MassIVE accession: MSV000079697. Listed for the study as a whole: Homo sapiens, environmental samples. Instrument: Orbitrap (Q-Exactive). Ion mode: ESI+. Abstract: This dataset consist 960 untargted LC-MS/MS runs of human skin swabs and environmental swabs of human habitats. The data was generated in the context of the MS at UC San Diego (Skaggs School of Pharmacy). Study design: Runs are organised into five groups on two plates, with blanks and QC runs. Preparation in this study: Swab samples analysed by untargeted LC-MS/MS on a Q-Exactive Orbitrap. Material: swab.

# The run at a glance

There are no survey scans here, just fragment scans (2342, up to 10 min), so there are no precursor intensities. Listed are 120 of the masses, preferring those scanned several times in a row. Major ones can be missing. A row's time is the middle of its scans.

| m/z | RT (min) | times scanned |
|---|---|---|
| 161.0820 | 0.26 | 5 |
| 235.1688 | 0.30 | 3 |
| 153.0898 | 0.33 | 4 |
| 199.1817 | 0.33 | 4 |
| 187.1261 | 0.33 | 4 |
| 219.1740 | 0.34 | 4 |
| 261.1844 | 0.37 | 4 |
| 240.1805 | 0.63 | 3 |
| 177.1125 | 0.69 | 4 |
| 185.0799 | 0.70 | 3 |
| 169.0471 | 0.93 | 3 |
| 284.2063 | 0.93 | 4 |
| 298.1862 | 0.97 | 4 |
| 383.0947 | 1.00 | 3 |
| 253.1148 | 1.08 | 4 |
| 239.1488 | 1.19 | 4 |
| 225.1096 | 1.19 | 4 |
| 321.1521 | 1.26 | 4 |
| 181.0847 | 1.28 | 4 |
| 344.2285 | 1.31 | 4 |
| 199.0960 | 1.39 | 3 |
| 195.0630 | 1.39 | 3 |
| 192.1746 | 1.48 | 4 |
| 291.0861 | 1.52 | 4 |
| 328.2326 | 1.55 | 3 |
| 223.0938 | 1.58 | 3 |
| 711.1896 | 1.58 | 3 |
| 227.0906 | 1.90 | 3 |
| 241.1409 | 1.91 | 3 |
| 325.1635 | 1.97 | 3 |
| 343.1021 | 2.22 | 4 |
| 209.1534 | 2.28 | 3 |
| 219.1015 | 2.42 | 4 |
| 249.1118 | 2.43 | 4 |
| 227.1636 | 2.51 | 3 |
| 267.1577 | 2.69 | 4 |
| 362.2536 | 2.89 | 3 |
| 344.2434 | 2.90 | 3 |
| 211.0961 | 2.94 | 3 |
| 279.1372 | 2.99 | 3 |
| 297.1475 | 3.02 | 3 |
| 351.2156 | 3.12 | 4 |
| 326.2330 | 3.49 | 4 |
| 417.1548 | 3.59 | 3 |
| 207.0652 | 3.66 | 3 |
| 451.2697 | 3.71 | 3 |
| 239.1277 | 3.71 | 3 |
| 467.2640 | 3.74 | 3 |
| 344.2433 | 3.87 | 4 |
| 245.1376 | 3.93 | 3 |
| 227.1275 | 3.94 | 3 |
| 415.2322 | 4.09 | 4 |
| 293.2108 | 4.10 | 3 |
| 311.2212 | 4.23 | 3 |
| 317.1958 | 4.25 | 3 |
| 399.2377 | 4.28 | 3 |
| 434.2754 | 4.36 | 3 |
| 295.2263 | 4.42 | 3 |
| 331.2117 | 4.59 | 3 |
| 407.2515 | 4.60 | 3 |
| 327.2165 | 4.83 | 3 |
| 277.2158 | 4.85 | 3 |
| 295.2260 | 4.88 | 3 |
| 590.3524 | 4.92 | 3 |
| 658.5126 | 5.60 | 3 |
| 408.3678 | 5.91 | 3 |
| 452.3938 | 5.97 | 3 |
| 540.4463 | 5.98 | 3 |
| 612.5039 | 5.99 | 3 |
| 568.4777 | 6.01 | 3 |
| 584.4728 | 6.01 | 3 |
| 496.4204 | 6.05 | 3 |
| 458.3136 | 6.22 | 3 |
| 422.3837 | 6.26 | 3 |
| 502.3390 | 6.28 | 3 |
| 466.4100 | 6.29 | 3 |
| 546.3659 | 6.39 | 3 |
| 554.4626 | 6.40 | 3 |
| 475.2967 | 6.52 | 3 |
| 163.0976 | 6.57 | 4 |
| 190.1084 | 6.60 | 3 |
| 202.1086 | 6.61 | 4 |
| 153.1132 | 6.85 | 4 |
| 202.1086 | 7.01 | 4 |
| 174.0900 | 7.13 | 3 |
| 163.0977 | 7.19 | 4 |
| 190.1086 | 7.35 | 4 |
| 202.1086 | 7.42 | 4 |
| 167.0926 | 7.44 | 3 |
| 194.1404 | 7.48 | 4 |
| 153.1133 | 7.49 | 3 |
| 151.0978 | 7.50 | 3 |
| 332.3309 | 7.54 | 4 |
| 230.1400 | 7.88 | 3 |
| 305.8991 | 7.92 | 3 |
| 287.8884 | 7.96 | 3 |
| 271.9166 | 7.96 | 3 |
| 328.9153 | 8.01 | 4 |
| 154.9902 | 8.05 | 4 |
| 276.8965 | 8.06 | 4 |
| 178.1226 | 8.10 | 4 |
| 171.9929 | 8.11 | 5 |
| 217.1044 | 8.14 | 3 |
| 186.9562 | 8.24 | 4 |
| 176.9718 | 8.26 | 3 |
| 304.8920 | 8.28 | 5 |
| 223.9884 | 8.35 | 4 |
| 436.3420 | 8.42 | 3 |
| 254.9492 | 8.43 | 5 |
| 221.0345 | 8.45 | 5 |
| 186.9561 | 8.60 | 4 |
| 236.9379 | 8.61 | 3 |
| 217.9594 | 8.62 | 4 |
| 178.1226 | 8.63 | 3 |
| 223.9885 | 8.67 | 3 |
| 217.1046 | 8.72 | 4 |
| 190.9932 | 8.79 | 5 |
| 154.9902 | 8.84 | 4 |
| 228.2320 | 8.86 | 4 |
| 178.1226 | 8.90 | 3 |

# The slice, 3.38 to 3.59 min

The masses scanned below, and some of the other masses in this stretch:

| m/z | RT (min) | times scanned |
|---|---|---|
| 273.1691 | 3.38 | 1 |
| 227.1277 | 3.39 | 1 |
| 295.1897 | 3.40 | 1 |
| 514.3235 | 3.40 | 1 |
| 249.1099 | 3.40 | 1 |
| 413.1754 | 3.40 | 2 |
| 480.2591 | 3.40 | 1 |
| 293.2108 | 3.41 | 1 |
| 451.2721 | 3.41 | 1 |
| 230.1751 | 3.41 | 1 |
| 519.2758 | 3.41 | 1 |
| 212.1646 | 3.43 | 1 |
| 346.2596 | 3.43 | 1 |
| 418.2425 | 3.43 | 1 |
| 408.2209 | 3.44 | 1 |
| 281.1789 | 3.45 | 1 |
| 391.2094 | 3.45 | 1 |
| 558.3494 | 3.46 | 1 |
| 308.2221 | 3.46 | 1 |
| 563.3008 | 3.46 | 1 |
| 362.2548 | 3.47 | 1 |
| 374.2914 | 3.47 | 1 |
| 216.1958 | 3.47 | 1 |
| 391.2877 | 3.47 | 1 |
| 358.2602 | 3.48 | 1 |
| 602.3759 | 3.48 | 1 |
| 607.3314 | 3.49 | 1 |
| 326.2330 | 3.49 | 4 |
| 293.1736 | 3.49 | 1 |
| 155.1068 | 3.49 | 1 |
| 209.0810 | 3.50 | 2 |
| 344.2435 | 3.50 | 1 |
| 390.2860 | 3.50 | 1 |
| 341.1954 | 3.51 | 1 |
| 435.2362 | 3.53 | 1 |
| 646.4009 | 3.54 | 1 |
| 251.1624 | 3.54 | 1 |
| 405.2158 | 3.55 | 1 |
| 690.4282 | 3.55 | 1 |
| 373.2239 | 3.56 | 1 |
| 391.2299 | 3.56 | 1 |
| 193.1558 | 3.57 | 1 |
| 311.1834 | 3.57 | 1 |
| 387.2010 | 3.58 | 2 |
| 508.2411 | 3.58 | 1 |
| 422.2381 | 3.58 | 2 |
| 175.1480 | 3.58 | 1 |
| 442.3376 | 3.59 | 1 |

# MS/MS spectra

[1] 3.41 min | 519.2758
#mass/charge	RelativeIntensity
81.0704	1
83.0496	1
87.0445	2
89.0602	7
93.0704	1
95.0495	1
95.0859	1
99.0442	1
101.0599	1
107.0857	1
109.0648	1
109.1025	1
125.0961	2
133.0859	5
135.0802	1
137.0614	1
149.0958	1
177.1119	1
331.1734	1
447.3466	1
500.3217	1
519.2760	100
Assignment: Fragments with one fitting formula: 109.0648 C7H9O+, 107.0857 C8H11+, 101.0599 C5H9O2+, 99.0442 C5H7O2+, 95.0859 C7H11+, 95.0495 C6H7O+, 93.0704 C7H9+, 89.0602 C4H9O2+, 87.0445 C4H7O2+, 83.0496 C5H7O+, 81.0704 C6H9+. Often a marker: 89.0602 (polyethylene glycol unit); isomers are possible. No formula scored well. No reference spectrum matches.

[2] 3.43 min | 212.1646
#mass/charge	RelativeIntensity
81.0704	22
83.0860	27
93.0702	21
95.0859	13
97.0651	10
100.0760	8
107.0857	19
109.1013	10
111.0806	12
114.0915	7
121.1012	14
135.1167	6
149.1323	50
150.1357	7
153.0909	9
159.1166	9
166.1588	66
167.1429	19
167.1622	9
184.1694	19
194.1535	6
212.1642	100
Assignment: The ion is C12H22NO2+. (p = 1.00).
Fragment ions:
  212.1642 precursor
  194.1535 C12H20NO+ (H2O lost)
  184.1694 C11H22NO+ (CO lost)
  167.1429 C11H19O+ (CH3NO lost)
  166.1588 C11H20N+ (CH2O2 lost)
  159.1166 C12H15+ (2 H2O + NH3 lost)
  153.0909 C9H13O2+ (C3H9N lost)
  149.1323 C11H17+ (CH5NO2 lost)
  135.1167 C10H15+ (C2H7NO2 lost)
  121.1012 C9H13+ (C3H9NO2 lost)
  114.0915 C6H12NO+ (C6H10O lost)
  111.0806 C7H11O+ (C5H11NO lost)
  109.1013 C8H13+ (C4H9NO2 lost)
  107.0857 C8H11+ (C4H11NO2 lost)
  100.0760 C5H10NO+ (C7H12O lost)
  97.0651 C6H9O+ (C6H13NO lost)
  95.0859 C7H11+ (C5H11NO2 lost)
  93.0702 C7H9+ (C5H13NO2 lost)
  83.0860 C6H11+ (C6H11NO2 lost)
  81.0704 C6H9+ (C6H13NO2 lost)

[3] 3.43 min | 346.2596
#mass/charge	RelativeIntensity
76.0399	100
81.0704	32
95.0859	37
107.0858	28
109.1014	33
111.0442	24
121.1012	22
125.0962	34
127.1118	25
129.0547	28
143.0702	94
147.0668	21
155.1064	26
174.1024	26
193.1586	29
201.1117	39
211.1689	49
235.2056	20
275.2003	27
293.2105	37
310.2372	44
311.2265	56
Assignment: The ion is C18H36NO5+. (p = 1.00).
Fragment ions:
  310.2372 C18H32NO3+ (2 H2O lost)
  293.2105 C18H29O3+ (2 H2O + NH3 lost)
  275.2003 C18H27O2+
  235.2056 C16H27O+
  211.1689 C13H23O2+ (C5H13NO3 lost)
  201.1117 C10H17O4+ (C8H19NO lost)
  155.1064 C9H15O2+ (C9H21NO3 lost)
  143.0702 C7H11O3+
  129.0547 C6H9O3+
  127.1118 C8H15O+
  121.1012 C9H13+
  111.0442 C6H7O2+
  109.1014 C8H13+
  107.0858 C8H11+
  95.0859 C7H11+
  81.0704 C6H9+

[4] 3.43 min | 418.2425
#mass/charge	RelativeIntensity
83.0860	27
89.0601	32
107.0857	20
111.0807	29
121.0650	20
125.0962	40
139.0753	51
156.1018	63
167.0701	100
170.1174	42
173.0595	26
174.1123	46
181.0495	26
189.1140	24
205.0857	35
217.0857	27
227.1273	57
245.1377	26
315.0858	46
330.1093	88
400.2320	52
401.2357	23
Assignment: The ion is C20H36NO8+. (p = 0.94).
Fragment ions:
  400.2320 C20H34NO7+ (H2O lost)
  227.1273 C12H19O4+ (C8H17NO4 lost)
  217.0857 C13H13O3+
  205.0857 C12H13O3+
  181.0495 C9H9O4+
  174.1123 C8H16NO3+
  173.0595 C11H9O2+
  170.1174 C9H16NO2+
  167.0701 C9H11O3+
  156.1018 C8H14NO2+
  139.0753 C8H11O2+
  121.0650 C8H9O+
  111.0807 C7H11O+
  107.0857 C8H11+
  89.0601 C4H9O2+
  83.0860 C6H11+

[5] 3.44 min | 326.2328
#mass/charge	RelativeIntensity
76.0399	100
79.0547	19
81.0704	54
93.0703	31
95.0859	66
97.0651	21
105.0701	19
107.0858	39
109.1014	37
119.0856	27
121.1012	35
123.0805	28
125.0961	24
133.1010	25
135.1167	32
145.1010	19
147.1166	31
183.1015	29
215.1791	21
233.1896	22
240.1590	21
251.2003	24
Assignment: Tentative composition C18H32NO4+. This scan alone may not settle the call. (p = 0.86).
Fragment ions:
  251.2003 C16H27O2+ (C2H5NO2 lost)
  240.1590 C13H22NO3+ (C5H10O lost)
  233.1896 C16H25O+ (C2H7NO3 lost)
  215.1791 C16H23+
  183.1015 C10H15O3+ (C8H17NO lost)
  147.1166 C11H15+ (C7H17NO4 lost)
  145.1010 C11H13+
  135.1167 C10H15+ (C8H17NO4 lost)
  123.0805 C8H11O+
  121.1012 C9H13+
  119.0856 C9H11+
  109.1014 C8H13+
  107.0858 C8H11+
  105.0701 C8H9+
  97.0651 C6H9O+
  95.0859 C7H11+
  93.0703 C7H9+
  81.0704 C6H9+
  79.0547 C6H7+
  76.0399 C2H6NO2+

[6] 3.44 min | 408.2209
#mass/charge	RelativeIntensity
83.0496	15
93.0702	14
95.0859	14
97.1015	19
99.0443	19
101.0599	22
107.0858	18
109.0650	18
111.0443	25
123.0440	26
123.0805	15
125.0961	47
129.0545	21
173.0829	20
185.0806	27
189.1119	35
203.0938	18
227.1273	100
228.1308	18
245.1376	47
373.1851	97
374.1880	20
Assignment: Tentative composition C18H34NO9+.
Fragment ions:
  373.1851 C18H29O8+ (H2O + NH3 lost)
  227.1273 C12H19O4+ (C6H15NO5 lost)
  203.0938 C12H13NO2+•
  189.1119 C9H17O4+
  185.0806 C9H13O4+
  173.0829 C11H11NO+•
  129.0545 C6H9O3+
  123.0805 C8H11O+
  123.0440 C7H7O2+
  111.0443 C6H7O2+
  109.0650 C7H9O+
  107.0858 C8H11+
  101.0599 C5H9O2+
  99.0443 C5H7O2+
  97.1015 C7H13+
  95.0859 C7H11+
  93.0702 C7H9+
  83.0496 C5H7O+

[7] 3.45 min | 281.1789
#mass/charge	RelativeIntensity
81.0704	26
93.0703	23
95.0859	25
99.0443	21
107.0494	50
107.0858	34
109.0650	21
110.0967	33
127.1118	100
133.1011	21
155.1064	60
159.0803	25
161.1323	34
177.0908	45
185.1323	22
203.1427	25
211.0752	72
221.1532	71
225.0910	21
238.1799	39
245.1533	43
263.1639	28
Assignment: Fragments with one fitting formula: 161.1323 C12H17+, 110.0967 C7H12N+, 107.0858 C8H11+, 95.0859 C7H11+, 93.0703 C7H9+, 81.0704 C6H9+. No formula scored well. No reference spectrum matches.

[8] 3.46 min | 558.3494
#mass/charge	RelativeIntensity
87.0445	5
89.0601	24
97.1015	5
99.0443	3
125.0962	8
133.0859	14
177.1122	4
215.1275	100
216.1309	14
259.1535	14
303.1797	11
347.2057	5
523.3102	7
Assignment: Ion C25H52NO12+, likely [M+NH4]+ of C25H48O12; structure open. (p = 0.92).
Fragment ions:
  523.3102 C25H47O11+ (H2O + NH3 lost)
  303.1797 C15H27O6+
  259.1535 C13H23O5+
  215.1275 C11H19O4+
  97.1015 C7H13+
  89.0601 C4H9O2+
  87.0445 C4H7O2+
Possible structures for C25H48O12 [M+NH4]+ (probability):
  O=C(O)CCCCCCCC(=O)OCCOCCOCCOCCOCCOCCOCCOCCO (in silico): 9%
  O=C(CCCCCCCC(=O)OCCOCCOCCOCCO)OCCOCCOCCOCCO (in silico): 4%
  something else: 87%

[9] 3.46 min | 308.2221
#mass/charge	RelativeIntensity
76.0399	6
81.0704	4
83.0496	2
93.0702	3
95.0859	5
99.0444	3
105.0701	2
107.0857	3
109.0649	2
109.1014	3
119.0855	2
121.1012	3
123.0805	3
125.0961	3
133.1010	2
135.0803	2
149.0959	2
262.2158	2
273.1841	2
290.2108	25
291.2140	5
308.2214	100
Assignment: The ion is C18H30NO3+. (p = 1.00).
Fragment ions:
  308.2214 precursor
  290.2108 C18H28NO2+ (H2O lost)
  149.0959 C10H13O+ (C8H17NO2 lost)
  135.0803 C9H11O+ (C9H19NO2 lost)
  123.0805 C8H11O+ (C10H19NO2 lost)
  121.1012 C9H13+ (C9H17NO3 lost)
  119.0855 C9H11+ (C9H19NO3 lost)
  109.1014 C8H13+ (C10H17NO3 lost)
  109.0649 C7H9O+ (C11H21NO2 lost)
  107.0857 C8H11+
  105.0701 C8H9+
  99.0444 C5H7O2+
  95.0859 C7H11+
  93.0702 C7H9+
  83.0496 C5H7O+
  81.0704 C6H9+
  76.0399 C2H6NO2+

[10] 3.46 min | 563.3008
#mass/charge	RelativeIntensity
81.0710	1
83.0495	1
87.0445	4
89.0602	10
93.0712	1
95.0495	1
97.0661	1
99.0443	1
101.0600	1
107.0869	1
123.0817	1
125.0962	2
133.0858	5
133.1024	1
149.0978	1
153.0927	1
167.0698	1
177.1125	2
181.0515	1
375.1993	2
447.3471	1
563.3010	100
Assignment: Fragments with one fitting formula: 101.0600 C5H9O2+, 99.0443 C5H7O2+, 95.0495 C6H7O+, 89.0602 C4H9O2+, 87.0445 C4H7O2+, 83.0495 C5H7O+. Often a marker: 89.0602 (polyethylene glycol unit); isomers are possible. No formula scored well. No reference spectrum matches.

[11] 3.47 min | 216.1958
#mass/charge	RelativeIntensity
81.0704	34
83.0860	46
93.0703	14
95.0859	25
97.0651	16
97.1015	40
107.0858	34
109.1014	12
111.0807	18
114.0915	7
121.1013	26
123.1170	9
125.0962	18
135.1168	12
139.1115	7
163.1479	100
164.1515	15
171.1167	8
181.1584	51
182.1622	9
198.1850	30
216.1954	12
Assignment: The ion is C12H26NO2+. (p = 1.00).
Fragment ions:
  216.1954 precursor
  198.1850 C12H24NO+ (H2O lost)
  181.1584 C12H21O+ (H2O + NH3 lost)
  163.1479 C12H19+ (2 H2O + NH3 lost)
  139.1115 C9H15O+
  135.1168 C10H15+
  123.1170 C9H15+
  121.1013 C9H13+
  114.0915 C6H12NO+ (C6H14O lost)
  111.0807 C7H11O+
  109.1014 C8H13+
  107.0858 C8H11+
  97.1015 C7H13+ (C5H13NO2 lost)
  97.0651 C6H9O+
  95.0859 C7H11+
  93.0703 C7H9+
  83.0860 C6H11+ (C6H15NO2 lost)
  81.0704 C6H9+

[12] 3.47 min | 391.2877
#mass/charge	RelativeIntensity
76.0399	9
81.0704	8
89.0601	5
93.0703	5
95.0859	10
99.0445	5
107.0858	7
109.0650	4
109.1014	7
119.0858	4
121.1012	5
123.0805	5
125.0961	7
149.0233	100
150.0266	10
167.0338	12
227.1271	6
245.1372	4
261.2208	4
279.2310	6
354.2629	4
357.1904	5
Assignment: Fragments with one fitting formula: 121.1012 C9H13+, 109.1014 C8H13+, 107.0858 C8H11+, 95.0859 C7H11+, 93.0703 C7H9+, 81.0704 C6H9+, 76.0399 C2H6NO2+. Ranked ion formulas (unconfirmed): C21H43O4S+, score 0.22. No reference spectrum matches.

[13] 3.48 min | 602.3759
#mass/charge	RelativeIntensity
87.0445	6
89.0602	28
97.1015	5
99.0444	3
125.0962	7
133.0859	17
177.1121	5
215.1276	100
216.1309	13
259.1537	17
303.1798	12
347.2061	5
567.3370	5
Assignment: Ion C27H56NO13+, likely [M+NH4]+ of C27H52O13; structure open. (p = 0.97).
Fragment ions:
  567.3370 C27H51O12+ (H2O + NH3 lost)
  303.1798 C15H27O6+
  259.1537 C13H23O5+
  215.1276 C11H19O4+
  177.1121 C8H17O4+
  97.1015 C7H13+
  89.0602 C4H9O2+
  87.0445 C4H7O2+
Possible structures for C27H52O13 [M+NH4]+ (probability):
  O=C(O)CCCCCCCC(=O)OCCOCCOCCOCCOCCOCCOCCOCCOCCO (in silico): 15%
  O=C(CCCCCCCC(=O)OCCOCCOCCOCCOCCO)OCCOCCOCCOCCO (in silico): 7%
  something else: 78%

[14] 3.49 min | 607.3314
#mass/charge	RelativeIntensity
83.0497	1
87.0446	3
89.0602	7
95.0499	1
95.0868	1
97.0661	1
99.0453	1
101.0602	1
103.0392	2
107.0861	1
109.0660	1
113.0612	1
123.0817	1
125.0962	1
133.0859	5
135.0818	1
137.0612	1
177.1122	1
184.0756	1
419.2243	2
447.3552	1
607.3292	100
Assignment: Appears at about the same time as scan 13, and the two masses fit one molecule, C27H52O13, as [M+NH4]+ there and [M+Na]+ here. The ion is then C27H52NaO13+.
Fragment ions:
  607.3292 precursor
  419.2243 C18H36NaO9+ (C9H16O4 lost)
  177.1122 C8H17O4+
  107.0861 C8H11+
  103.0392 C4H7O3+
  101.0602 C5H9O2+
  95.0499 C6H7O+
  89.0602 C4H9O2+
  87.0446 C4H7O2+
  83.0497 C5H7O+

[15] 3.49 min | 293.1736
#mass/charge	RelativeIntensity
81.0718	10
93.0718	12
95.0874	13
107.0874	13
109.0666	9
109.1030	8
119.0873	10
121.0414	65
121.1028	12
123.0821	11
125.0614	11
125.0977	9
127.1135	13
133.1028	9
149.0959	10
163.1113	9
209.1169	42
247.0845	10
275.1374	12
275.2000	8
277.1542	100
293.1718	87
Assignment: No formula scored well. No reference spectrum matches.

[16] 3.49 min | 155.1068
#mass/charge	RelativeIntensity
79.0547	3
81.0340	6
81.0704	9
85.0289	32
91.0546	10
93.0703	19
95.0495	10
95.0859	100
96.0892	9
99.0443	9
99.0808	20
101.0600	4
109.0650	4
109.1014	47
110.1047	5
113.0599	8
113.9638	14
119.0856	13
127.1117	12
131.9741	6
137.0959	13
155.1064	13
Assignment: The ion is C9H15O2+. (p = 1.00).
Fragment ions:
  155.1064 precursor
  137.0959 C9H13O+ (H2O lost)
  127.1117 C8H15O+ (CO lost)
  119.0856 C9H11+ (2 H2O lost)
  113.0599 C6H9O2+ (C3H6 lost)
  109.1014 C8H13+ (CH2O2 lost)
  99.0808 C6H11O+ (C3H4O lost)
  99.0443 C5H7O2+ (C4H8 lost)
  95.0859 C7H11+ (C2H4O2 lost)
  95.0495 C6H7O+ (C3H8O lost)
  93.0703 C7H9+ (C2H6O2 lost)
  91.0546 C7H7+
  85.0289 C4H5O2+ (C5H10 lost)
  81.0704 C6H9+ (C3H6O2 lost)
  81.0340 C5H5O+ (C4H10O lost)

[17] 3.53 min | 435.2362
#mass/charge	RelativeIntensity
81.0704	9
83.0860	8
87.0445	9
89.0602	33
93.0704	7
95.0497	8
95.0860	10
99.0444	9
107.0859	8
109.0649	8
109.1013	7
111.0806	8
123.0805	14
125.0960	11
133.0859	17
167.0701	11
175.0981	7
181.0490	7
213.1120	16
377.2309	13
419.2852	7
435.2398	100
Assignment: Tentative composition C24H35O7+. (p = 0.78).
Fragment ions:
  435.2398 precursor
  213.1120 C11H17O4+
  181.0490 C9H9O4+
  167.0701 C9H11O3+
  123.0805 C8H11O+
  111.0806 C7H11O+
  109.1013 C8H13+
  109.0649 C7H9O+
  107.0859 C8H11+
  99.0444 C5H7O2+
  95.0860 C7H11+
  95.0497 C6H7O+
  93.0704 C7H9+
  87.0445 C4H7O2+
  83.0860 C6H11+
  81.0704 C6H9+

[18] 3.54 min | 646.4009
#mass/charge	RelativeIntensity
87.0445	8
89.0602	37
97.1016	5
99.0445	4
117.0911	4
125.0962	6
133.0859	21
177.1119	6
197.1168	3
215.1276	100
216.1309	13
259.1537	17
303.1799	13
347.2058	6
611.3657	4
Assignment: Ion C29H60NO14+, likely [M+NH4]+ of C29H56O14; structure open. (p = 0.97).
Fragment ions:
  347.2058 C17H31O7+
  303.1799 C15H27O6+
  259.1537 C13H23O5+
  215.1276 C11H19O4+
  177.1119 C8H17O4+
  99.0445 C5H7O2+
  97.1016 C7H13+
  89.0602 C4H9O2+
  87.0445 C4H7O2+
Possible structures for C29H56O14 [M+NH4]+ (probability):
  O=C(O)CCCCCCCC(=O)OCCOCCOCCOCCOCCOCCOCCOCCOCCOCCO (in silico): 16%
  something else: 84%

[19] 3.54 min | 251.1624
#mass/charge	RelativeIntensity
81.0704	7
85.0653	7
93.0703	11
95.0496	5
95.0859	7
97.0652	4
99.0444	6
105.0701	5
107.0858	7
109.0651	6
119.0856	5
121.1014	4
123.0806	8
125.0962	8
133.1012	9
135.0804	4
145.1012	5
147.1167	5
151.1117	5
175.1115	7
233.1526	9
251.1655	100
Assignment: The ion is C15H23O3+. (p = 1.00).
Fragment ions:
  251.1655 precursor
  175.1115 C12H15O+ (C3H8O2 lost)
  151.1117 C10H15O+ (C5H8O2 lost)
  147.1167 C11H15+ (C4H8O3 lost)
  145.1012 C11H13+ (C4H10O3 lost)
  135.0804 C9H11O+ (C6H12O2 lost)
  123.0806 C8H11O+ (C7H12O2 lost)
  121.1014 C9H13+ (C6H10O3 lost)
  119.0856 C9H11+ (C6H12O3 lost)
  109.0651 C7H9O+ (C8H14O2 lost)
  107.0858 C8H11+ (C7H12O3 lost)
  105.0701 C8H9+ (C7H14O3 lost)
  99.0444 C5H7O2+ (C10H16O lost)
  97.0652 C6H9O+ (C9H14O2 lost)
  95.0859 C7H11+ (C8H12O3 lost)
  95.0496 C6H7O+ (C9H16O2 lost)
  93.0703 C7H9+ (C8H14O3 lost)
  85.0653 C5H9O+ (C10H14O2 lost)
  81.0704 C6H9+ (C9H14O3 lost)

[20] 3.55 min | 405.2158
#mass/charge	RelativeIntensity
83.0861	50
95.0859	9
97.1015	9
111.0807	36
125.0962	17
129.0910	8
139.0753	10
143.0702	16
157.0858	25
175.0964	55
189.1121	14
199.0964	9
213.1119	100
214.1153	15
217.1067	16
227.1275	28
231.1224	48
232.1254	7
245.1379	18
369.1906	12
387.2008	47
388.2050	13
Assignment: Fragments with one fitting formula: 129.0910 C7H13O2+, 111.0807 C7H11O+, 97.1015 C7H13+, 95.0859 C7H11+, 83.0861 C6H11+. No formula scored well. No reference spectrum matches.

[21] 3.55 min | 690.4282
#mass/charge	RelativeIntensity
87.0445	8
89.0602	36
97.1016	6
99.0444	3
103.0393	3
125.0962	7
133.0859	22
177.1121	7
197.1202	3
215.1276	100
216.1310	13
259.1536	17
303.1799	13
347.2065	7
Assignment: Ion C31H64NO15+, likely [M+NH4]+ of C31H60O15; structure open. (p = 0.95).
Fragment ions:
  347.2065 C17H31O7+
  303.1799 C15H27O6+
  259.1536 C13H23O5+
  215.1276 C11H19O4+
  177.1121 C8H17O4+
  97.1016 C7H13+
  89.0602 C4H9O2+
  87.0445 C4H7O2+
Possible structures for C31H60O15 [M+NH4]+ (probability):
  O=C(O)CCCCCCCC(=O)OCCOCCOCCOCCOCCOCCOCCOCCOCCOCCOCCO (in silico): 20%
  something else: 80%

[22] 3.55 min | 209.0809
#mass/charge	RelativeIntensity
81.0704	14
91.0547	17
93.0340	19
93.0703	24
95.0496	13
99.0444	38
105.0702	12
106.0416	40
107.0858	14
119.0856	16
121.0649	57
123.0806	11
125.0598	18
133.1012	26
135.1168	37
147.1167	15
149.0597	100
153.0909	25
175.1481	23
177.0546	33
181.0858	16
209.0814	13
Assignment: The ion is C11H13O4+. (p = 1.00).
Fragment ions:
  209.0814 precursor
  181.0858 C10H13O3+ (CO lost)
  177.0546 C10H9O3+ (CH4O lost)
  153.0909 C9H13O2+ (C2O2 lost)
  149.0597 C9H9O2+ (C2H4O2 lost)
  125.0598 C7H9O2+ (C4H4O2 lost)
  123.0806 C8H11O+ (C3H2O3 lost)
  121.0649 C8H9O+ (C3H4O3 lost)
  119.0856 C9H11+ (C2H2O4 lost)
  107.0858 C8H11+ (C3H2O4 lost)
  106.0416 C7H6O+•
  105.0702 C8H9+ (C3H4O4 lost)
  99.0444 C5H7O2+ (C6H6O2 lost)
  95.0496 C6H7O+ (C5H6O3 lost)
  93.0703 C7H9+ (C4H4O4 lost)
  93.0340 C6H5O+ (C5H8O3 lost)
  91.0547 C7H7+ (C4H6O4 lost)
  81.0704 C6H9+ (C5H4O4 lost)

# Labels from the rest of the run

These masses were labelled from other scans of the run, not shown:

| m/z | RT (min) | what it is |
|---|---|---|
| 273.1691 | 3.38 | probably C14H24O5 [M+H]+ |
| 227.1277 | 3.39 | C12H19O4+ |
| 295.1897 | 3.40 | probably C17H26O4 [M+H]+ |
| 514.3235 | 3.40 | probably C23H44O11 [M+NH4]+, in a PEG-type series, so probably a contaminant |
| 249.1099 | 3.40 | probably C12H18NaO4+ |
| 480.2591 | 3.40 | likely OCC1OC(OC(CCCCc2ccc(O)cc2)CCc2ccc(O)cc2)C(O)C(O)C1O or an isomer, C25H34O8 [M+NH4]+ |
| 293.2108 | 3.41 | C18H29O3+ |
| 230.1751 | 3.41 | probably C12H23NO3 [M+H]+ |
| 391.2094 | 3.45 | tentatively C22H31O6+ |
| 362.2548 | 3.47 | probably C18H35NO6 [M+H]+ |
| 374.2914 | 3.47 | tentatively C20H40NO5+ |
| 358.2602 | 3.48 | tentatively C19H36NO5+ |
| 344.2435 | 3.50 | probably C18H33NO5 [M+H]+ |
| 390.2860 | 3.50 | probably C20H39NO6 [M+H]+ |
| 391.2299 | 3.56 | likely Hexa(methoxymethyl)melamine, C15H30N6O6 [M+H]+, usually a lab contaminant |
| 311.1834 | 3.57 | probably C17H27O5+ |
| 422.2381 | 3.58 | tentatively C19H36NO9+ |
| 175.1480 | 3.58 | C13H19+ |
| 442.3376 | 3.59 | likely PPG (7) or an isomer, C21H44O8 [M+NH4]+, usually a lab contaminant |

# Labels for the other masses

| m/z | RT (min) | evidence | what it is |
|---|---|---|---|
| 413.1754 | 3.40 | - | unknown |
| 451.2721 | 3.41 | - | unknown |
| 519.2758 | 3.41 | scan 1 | unknown |
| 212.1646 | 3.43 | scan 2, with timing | probably [M+H-H2O]+ of the molecule that gives 230.1751 (C12H23NO3) |
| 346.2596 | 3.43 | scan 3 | C18H36NO5+ |
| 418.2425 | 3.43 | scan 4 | C20H36NO8+ |
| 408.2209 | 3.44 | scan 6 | tentatively C18H34NO9+ |
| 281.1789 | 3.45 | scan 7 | unknown |
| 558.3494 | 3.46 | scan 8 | probably C25H48O12 [M+NH4]+, in a PEG-type series, so probably a contaminant |
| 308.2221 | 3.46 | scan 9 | C18H30NO3+ |
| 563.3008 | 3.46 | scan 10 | unknown |
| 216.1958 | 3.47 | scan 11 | C12H26NO2+ |
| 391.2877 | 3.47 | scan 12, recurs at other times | unknown (perhaps background, or a peak's tail) |
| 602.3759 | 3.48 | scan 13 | probably C27H52O13 [M+NH4]+, in a PEG-type series, so probably a contaminant |
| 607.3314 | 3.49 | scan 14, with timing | probably [M+Na]+ of the molecule that gives 602.3759 (C27H52O13), in a PEG-type series, so probably a contaminant |
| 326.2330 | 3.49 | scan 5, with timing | probably [M+H-2H2O]+ of the molecule that gives 362.2548 (C18H35NO6) |
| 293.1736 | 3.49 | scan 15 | unknown |
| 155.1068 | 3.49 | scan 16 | C9H15O2+ |
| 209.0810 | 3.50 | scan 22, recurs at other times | C11H13O4+ (perhaps background, or a peak's tail) |
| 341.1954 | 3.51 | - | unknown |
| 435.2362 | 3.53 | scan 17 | tentatively C24H35O7+ |
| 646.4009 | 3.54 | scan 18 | probably C29H56O14 [M+NH4]+, in a PEG-type series, so probably a contaminant |
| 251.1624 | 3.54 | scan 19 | C15H23O3+ |
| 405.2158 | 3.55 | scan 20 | unknown |
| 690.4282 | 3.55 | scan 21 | probably C31H60O15 [M+NH4]+, in a PEG-type series, so probably a contaminant |
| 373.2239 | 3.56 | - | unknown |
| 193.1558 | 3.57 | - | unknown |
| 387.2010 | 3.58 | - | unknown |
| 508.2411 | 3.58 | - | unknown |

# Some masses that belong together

- At 3.41 min, 2 masses probably come from one molecule, C12H23NO3: 230.1751 [M+H]+ and 212.1646 [M+H-H2O]+.
- At 3.47 min, 2 masses probably come from one molecule, C18H35NO6: 362.2548 [M+H]+ and 326.2330 [M+H-2H2O]+.
- At 3.48 min, 2 masses probably come from one molecule, C27H52O13, in a PEG-type series, so probably a contaminant: 602.3759 [M+NH4]+ and 607.3314 [M+Na]+.